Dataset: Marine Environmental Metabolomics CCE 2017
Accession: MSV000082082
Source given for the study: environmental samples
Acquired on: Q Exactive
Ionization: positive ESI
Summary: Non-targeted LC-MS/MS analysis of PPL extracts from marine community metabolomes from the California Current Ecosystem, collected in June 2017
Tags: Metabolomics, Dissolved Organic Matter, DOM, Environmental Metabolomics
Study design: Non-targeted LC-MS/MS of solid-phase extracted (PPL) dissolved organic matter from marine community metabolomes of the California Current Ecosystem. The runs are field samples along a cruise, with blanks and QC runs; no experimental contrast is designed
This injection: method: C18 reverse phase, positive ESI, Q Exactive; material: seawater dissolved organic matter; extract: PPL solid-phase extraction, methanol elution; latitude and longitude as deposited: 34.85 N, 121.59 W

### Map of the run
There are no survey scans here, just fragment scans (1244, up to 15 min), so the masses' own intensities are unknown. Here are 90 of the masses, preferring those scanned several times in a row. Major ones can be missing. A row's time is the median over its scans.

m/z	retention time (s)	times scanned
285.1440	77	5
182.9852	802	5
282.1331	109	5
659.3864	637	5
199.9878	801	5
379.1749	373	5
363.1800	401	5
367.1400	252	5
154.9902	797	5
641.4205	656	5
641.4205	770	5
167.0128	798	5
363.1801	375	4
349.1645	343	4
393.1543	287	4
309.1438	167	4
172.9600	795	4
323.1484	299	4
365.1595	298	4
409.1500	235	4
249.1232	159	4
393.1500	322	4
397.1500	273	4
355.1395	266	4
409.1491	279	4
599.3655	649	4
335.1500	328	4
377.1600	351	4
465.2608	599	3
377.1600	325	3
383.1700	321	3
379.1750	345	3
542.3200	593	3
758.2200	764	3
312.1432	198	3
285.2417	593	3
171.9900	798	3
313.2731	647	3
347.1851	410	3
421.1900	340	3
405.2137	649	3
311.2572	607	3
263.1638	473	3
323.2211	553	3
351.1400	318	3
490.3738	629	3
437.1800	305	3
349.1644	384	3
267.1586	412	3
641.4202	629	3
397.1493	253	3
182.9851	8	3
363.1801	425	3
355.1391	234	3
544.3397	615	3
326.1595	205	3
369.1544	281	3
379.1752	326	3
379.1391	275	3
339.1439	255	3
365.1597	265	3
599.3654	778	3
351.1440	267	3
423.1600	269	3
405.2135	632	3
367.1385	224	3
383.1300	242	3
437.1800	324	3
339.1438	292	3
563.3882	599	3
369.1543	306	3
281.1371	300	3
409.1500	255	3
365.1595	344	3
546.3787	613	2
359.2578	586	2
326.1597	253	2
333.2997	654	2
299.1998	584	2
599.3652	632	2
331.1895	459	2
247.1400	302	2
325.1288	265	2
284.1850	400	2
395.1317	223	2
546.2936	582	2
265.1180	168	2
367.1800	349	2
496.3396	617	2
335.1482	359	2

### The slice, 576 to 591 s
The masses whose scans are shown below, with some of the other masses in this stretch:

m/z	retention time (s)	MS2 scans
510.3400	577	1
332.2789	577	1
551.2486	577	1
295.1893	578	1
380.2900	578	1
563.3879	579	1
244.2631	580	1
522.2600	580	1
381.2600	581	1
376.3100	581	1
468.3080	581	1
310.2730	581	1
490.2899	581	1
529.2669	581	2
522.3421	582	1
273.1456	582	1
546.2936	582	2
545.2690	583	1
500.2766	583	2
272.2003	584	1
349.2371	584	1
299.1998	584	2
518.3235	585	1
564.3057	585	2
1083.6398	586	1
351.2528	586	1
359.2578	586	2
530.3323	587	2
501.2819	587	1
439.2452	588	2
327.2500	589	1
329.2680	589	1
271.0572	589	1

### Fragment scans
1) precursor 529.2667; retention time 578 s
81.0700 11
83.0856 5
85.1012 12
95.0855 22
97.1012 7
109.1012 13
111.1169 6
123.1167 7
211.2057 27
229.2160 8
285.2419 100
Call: Likely the lipid SQMG 14:0 (C23H44O11S, [M+H]+). Confidence 0.83.
Peaks:
  285.2419: C17H33O3+
  229.2160: C14H29O2+
  211.2057: C14H27O+
  123.1167: C9H15+
  111.1169: C8H15+
  109.1012: C8H13+
  97.1012: C7H13+
  95.0855: C7H11+
  85.1012: C6H13+
  83.0856: C6H11+
  81.0700: C6H9+

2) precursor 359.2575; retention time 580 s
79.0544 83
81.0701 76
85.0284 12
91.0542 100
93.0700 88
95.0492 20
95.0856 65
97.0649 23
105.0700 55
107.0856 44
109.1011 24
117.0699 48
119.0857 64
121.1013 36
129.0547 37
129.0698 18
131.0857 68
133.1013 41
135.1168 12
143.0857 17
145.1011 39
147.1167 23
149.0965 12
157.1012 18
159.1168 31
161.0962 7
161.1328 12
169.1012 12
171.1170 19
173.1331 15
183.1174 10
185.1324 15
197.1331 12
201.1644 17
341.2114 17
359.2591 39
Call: Composition C23H35O3+; not identified further. Confidence 1.00.
Peaks:
  359.2591: C23H35O3+ (precursor)
  201.1644: C15H21+
  197.1331: C15H17+
  185.1324: C14H17+
  183.1174: C14H15+
  173.1331: C13H17+
  171.1170: C13H15+
  169.1012: C13H13+
  161.1328: C12H17+
  161.0962: C11H13O+
  159.1168: C12H15+
  157.1012: C12H13+
  149.0965: C10H13O+
  147.1167: C11H15+
  143.0857: C11H11+
  135.1168: C10H15+
  131.0857: C10H11+
  129.0698: C10H9+
  129.0547: C6H9O3+
  121.1013: C9H13+
  119.0857: C9H11+
  117.0699: C9H9+
  109.1011: C8H13+
  107.0856: C8H11+
  105.0700: C8H9+
  97.0649: C6H9O+
  95.0856: C7H11+
  95.0492: C6H7O+
  93.0700: C7H9+
  91.0542: C7H7+
  85.0284: C4H5O2+
  81.0701: C6H9+
  79.0544: C6H7+

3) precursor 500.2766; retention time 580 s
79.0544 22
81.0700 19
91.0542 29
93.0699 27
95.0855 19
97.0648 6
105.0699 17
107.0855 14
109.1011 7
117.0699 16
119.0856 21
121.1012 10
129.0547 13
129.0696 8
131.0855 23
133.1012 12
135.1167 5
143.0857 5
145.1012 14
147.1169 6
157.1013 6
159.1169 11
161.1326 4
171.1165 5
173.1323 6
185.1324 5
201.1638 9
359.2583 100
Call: [M+H]+ of LPE 20:5, C25H42NO7P (rule-based lipid annotation).
Peaks:
  359.2583: C23H35O3+
  201.1638: C15H21+
  185.1324: C14H17+
  173.1323: C13H17+
  171.1165: C13H15+
  161.1326: C12H17+
  159.1169: C12H15+
  157.1013: C12H13+
  147.1169: C11H15+
  143.0857: C11H11+
  135.1167: C10H15+
  131.0855: C10H11+
  129.0696: C10H9+
  129.0547: C6H9O3+
  121.1012: C9H13+
  119.0856: C9H11+
  117.0699: C9H9+
  109.1011: C8H13+
  107.0855: C8H11+
  105.0699: C8H9+
  97.0648: C6H9O+
  95.0855: C7H11+
  93.0699: C7H9+
  91.0542: C7H7+
  81.0700: C6H9+
  79.0544: C6H7+

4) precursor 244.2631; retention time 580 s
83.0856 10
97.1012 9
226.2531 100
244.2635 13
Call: A weak lead: SPB 15:0;O, C15H33NO, [M+H]+. Confidence 0.59.
Peaks:
  244.2635: C15H34NO+ (precursor)
  226.2531: C15H32N+ loss of H2O
  97.1012: C7H13+
  83.0856: C6H11+

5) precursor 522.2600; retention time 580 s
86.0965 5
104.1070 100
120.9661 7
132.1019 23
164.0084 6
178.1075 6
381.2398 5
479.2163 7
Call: Comes out with scan 3, and the two masses fit one molecule, C25H42NO7P, as [M+H]+ there and [M+Na]+ here. A weak lead: LPE 20:5, C25H42NO7P, [M+Na]+. Confidence 0.54.
Peaks:
  479.2163: C23H37NaO7P+ loss of C2H5N
  381.2398: C23H34NaO3+
  178.1075: C7H16NO4+
  164.0084: C2H8NNaO4P+
  132.1019: C6H14NO2+
  104.1070: C5H14NO+
  86.0965: C5H12N+

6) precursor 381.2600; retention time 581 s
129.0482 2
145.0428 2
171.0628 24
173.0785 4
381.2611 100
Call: Ion C20H38NaO5+, likely [M+Na]+ of C20H38O5; structure open. This ion alone may not settle the call. Confidence 0.70.
Peaks:
  381.2611: C20H38NaO5+ (precursor)
  173.0785: C6H14NaO4+
  171.0628: C6H12NaO4+

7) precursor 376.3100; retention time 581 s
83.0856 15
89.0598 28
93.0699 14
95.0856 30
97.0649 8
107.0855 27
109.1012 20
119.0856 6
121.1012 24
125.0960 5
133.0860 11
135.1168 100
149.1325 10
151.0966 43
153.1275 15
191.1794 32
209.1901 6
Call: Small ions: 153.1275 C10H17O+, 151.0966 C6H15O4+, 149.1325 C11H17+, 135.1168 C10H15+, 125.0960 C8H13O+, 121.1012 C9H13+, 119.0856 C9H11+, 109.1012 C8H13+, 107.0855 C8H11+, 97.0649 C6H9O+, 95.0856 C7H11+, 93.0699 C7H9+, 89.0598 C4H9O2+, 83.0856 C6H11+. Possible markers: 89.0598 (polyethylene glycol unit).

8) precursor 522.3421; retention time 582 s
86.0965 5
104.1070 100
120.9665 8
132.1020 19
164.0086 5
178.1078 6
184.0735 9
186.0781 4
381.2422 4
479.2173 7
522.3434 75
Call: Small ions: 132.1020 C6H14NO2+, 104.1070 C5H14NO+. Possible markers: 104.1070 (choline).

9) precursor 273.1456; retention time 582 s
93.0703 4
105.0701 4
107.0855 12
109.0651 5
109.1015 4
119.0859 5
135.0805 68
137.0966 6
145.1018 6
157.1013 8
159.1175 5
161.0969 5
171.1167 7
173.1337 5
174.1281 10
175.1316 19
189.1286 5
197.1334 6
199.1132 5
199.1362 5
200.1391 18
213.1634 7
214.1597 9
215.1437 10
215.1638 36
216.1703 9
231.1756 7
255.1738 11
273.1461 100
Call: Composition C15H22NaO3+; not identified further. This scan alone may not settle the call.

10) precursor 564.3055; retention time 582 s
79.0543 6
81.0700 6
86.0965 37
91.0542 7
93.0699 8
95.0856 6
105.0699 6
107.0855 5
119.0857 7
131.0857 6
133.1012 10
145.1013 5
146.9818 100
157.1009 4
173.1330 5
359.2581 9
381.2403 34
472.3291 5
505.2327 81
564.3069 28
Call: Likely the lipid LPC 20:5 (C28H48NO7P, [M+Na]+). Confidence 0.80.
Peaks:
  564.3069: C28H48NNaO7P+ (precursor)
  505.2327: C25H39NaO7P+ loss of C3H9N
  359.2581: C23H35O3+
  173.1330: C13H17+
  157.1009: C12H13+
  146.9818: C2H5NaO4P+
  131.0857: C10H11+
  119.0857: C9H11+
  107.0855: C8H11+
  105.0699: C8H9+
  95.0856: C7H11+
  93.0699: C7H9+
  91.0542: C7H7+
  86.0965: C5H12N+
  81.0700: C6H9+
  79.0543: C6H7+

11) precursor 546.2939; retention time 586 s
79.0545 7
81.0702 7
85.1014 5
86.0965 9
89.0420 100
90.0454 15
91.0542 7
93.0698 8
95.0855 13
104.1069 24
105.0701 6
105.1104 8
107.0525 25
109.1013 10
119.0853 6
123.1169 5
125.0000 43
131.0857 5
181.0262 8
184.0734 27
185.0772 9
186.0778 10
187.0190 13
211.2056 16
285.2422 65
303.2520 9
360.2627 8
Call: Elutes with scan 1, and the two masses fit one molecule, C23H44O11S, as [M+H]+ there and [M+NH4]+ here. That would make the ion C23H48NO11S+.
Peaks:
  303.2520: C17H35O4+
  285.2422: C17H33O3+
  211.2056: C14H27O+
  131.0857: C10H11+
  123.1169: C9H15+
  119.0853: C9H11+
  109.1013: C8H13+
  107.0525: C4H11OS+
  105.0701: C8H9+
  95.0855: C7H11+
  93.0698: C7H9+
  91.0542: C7H7+
  89.0420: C4H9S+
  85.1014: C6H13+
  81.0702: C6H9+
  79.0545: C6H7+

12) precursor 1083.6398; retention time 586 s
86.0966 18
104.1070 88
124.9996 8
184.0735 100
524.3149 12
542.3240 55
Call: Elutes with scan 10, and the two masses fit one molecule, C28H48NO7P, as [M+Na]+ there and [2M+H]+ here. That would make the ion C56H97N2O14P2+.
Peaks:
  184.0735: C5H15NO4P+
  124.9996: C2H6O4P+
  104.1070: C5H14NO+
  86.0966: C5H12N+

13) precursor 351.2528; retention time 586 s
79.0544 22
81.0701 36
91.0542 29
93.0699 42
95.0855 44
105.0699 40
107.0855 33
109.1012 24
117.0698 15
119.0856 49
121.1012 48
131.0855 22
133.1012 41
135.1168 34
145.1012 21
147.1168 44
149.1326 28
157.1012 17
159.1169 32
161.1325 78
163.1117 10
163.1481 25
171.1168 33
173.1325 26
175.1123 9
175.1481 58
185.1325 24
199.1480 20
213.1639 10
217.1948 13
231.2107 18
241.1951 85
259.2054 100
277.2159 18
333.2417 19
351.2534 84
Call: Likely the lipid MG 18:4 (C21H34O4, [M+H]+). Confidence 0.72.
Peaks:
  351.2534: C21H35O4+ (precursor)
  333.2417: C21H33O3+ loss of H2O
  277.2159: C18H29O2+ loss of C3H6O2
  259.2054: C18H27O+ loss of C3H8O3
  241.1951: C18H25+
  231.2107: C17H27+
  217.1948: C16H25+
  185.1325: C14H17+
  175.1481: C13H19+
  175.1123: C12H15O+
  173.1325: C13H17+
  171.1168: C13H15+
  163.1481: C12H19+
  163.1117: C11H15O+
  161.1325: C12H17+
  159.1169: C12H15+
  157.1012: C12H13+
  149.1326: C11H17+
  147.1168: C11H15+
  135.1168: C10H15+
  131.0855: C10H11+
  121.1012: C9H13+
  119.0856: C9H11+
  117.0698: C9H9+
  109.1012: C8H13+
  107.0855: C8H11+
  105.0699: C8H9+
  95.0855: C7H11+
  93.0699: C7H9+
  91.0542: C7H7+
  81.0701: C6H9+
  79.0544: C6H7+

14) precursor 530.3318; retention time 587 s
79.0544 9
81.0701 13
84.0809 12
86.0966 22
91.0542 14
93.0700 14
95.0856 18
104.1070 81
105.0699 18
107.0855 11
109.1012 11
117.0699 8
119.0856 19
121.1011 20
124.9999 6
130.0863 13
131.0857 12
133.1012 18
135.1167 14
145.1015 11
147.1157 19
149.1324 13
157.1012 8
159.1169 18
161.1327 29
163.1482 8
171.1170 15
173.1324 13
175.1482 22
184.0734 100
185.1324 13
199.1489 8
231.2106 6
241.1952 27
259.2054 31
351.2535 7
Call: Small ions: 173.1324 C13H17+, 171.1170 C13H15+, 163.1482 C12H19+, 161.1327 C12H17+, 159.1169 C12H15+, 157.1012 C12H13+, 149.1324 C11H17+, 135.1167 C10H15+, 131.0857 C10H11+, 130.0863 C6H12NO2+, 121.1011 C9H13+, 119.0856 C9H11+, 117.0699 C9H9+, 109.1012 C8H13+, 107.0855 C8H11+, 105.0699 C8H9+, 104.1070 C5H14NO+, 95.0856 C7H11+, 93.0700 C7H9+, 91.0542 C7H7+, 86.0966 C5H12N+, 84.0809 C5H10N+, 81.0701 C6H9+, 79.0544 C6H7+. Possible markers: 104.1070 (choline).

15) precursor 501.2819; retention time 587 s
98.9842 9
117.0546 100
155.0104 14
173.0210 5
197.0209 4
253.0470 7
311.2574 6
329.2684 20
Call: A weak lead: LPG 16:0;O, C22H45O10P, [M+H]+. Confidence 0.63.
Peaks:
  329.2684: C19H37O4+
  311.2574: C19H35O3+
  253.0470: C8H14O7P+
  197.0209: C5H10O6P+
  173.0210: C3H10O6P+
  155.0104: C3H8O5P+
  117.0546: C5H9O3+
  98.9842: H4O4P+

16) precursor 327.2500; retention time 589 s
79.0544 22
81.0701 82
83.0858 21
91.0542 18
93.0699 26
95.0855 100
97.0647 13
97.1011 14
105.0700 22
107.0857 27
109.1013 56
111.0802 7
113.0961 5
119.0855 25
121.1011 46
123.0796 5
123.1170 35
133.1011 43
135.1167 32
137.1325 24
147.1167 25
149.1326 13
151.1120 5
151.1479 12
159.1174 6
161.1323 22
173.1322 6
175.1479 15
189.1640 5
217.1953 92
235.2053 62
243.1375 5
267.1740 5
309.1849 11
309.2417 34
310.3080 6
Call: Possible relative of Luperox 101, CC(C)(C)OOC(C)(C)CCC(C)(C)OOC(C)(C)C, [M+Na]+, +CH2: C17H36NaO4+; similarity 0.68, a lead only. Small ions: 123.1170 C9H15+, 121.1011 C9H13+, 119.0855 C9H11+, 111.0802 C7H11O+, 109.1013 C8H13+, 107.0857 C8H11+, 105.0700 C8H9+, 97.1011 C7H13+, 97.0647 C6H9O+, 95.0855 C7H11+, 93.0699 C7H9+, 91.0542 C7H7+, 83.0858 C6H11+, 81.0701 C6H9+, 79.0544 C6H7+. Possible markers: 91.0542 (benzyl or tropylium).

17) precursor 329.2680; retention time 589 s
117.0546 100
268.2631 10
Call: Tentative composition C19H37O4+.
Peaks:
  117.0546: C5H9O3+

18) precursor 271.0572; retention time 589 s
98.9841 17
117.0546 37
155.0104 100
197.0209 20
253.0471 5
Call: Candidate ion formulas, none certain: C8H16O8P+, score 0.86; C13H12NaO5+, score 0.09. If C8H16O8P+: fragment formulas: 253.0471 C8H14O7P+, 197.0209 C5H10O6P+, 155.0104 C3H8O5P+, 117.0546 C5H9O3+, 98.9841 H4O4P+.

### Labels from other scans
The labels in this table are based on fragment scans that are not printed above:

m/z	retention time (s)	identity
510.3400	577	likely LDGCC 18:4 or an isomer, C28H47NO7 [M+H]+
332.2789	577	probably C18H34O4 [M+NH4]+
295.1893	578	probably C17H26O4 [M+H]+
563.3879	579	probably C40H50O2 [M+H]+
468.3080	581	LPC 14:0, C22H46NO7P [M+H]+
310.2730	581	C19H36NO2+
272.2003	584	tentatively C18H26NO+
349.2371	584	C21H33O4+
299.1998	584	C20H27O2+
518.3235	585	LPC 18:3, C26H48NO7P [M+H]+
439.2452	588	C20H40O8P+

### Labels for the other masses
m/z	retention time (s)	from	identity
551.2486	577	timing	probably [M+Na]+ of the molecule that gives 529.2669 (likely SQMG 14:0)
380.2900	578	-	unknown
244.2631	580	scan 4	tentatively SPB 15:0;O, C15H33NO [M+H]+
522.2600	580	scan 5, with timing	probably [M+Na]+ of the molecule that gives 500.2766 (LPE 20:5)
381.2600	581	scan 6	probably C20H38O5 [M+Na]+
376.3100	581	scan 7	unknown
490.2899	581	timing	probably [M+Na]+ of the molecule that gives 468.3080 (LPC 14:0)
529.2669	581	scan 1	likely SQMG 14:0, C23H44O11S [M+H]+
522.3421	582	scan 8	unknown
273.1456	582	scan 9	probably C15H22NaO3+
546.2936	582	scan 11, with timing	probably [M+NH4]+ of the molecule that gives 529.2669 (likely SQMG 14:0)
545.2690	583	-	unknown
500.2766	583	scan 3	LPE 20:5, C25H42NO7P [M+H]+
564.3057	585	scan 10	likely LPC 20:5, C28H48NO7P [M+Na]+
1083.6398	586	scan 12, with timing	probably [2M+H]+ of the molecule that gives 564.3057 (likely LPC 20:5)
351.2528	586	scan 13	likely MG 18:4, C21H34O4 [M+H]+
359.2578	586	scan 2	C23H35O3+
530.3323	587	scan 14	unknown
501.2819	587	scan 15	tentatively LPG 16:0;O, C22H45O10P [M+H]+
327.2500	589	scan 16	unknown
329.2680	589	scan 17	tentatively C19H37O4+
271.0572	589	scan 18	unknown

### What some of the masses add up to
- At 581 s, 2 masses probably come from one molecule, LPC 14:0 (C22H46NO7P): 468.3080 [M+H]+ and 490.2899 [M+Na]+.
- At 581 s, 3 masses probably come from one molecule, likely SQMG 14:0 (C23H44O11S): 529.2669 [M+H]+, 551.2486 [M+Na]+ and 546.2936 [M+NH4]+.
- At 583 s, 2 masses probably come from one molecule, LPE 20:5 (C25H42NO7P): 500.2766 [M+H]+ and 522.2600 [M+Na]+.
- At 585 s, 2 masses probably come from one molecule, likely LPC 20:5 (C28H48NO7P): 564.3057 [M+Na]+ and 1083.6398 [2M+H]+.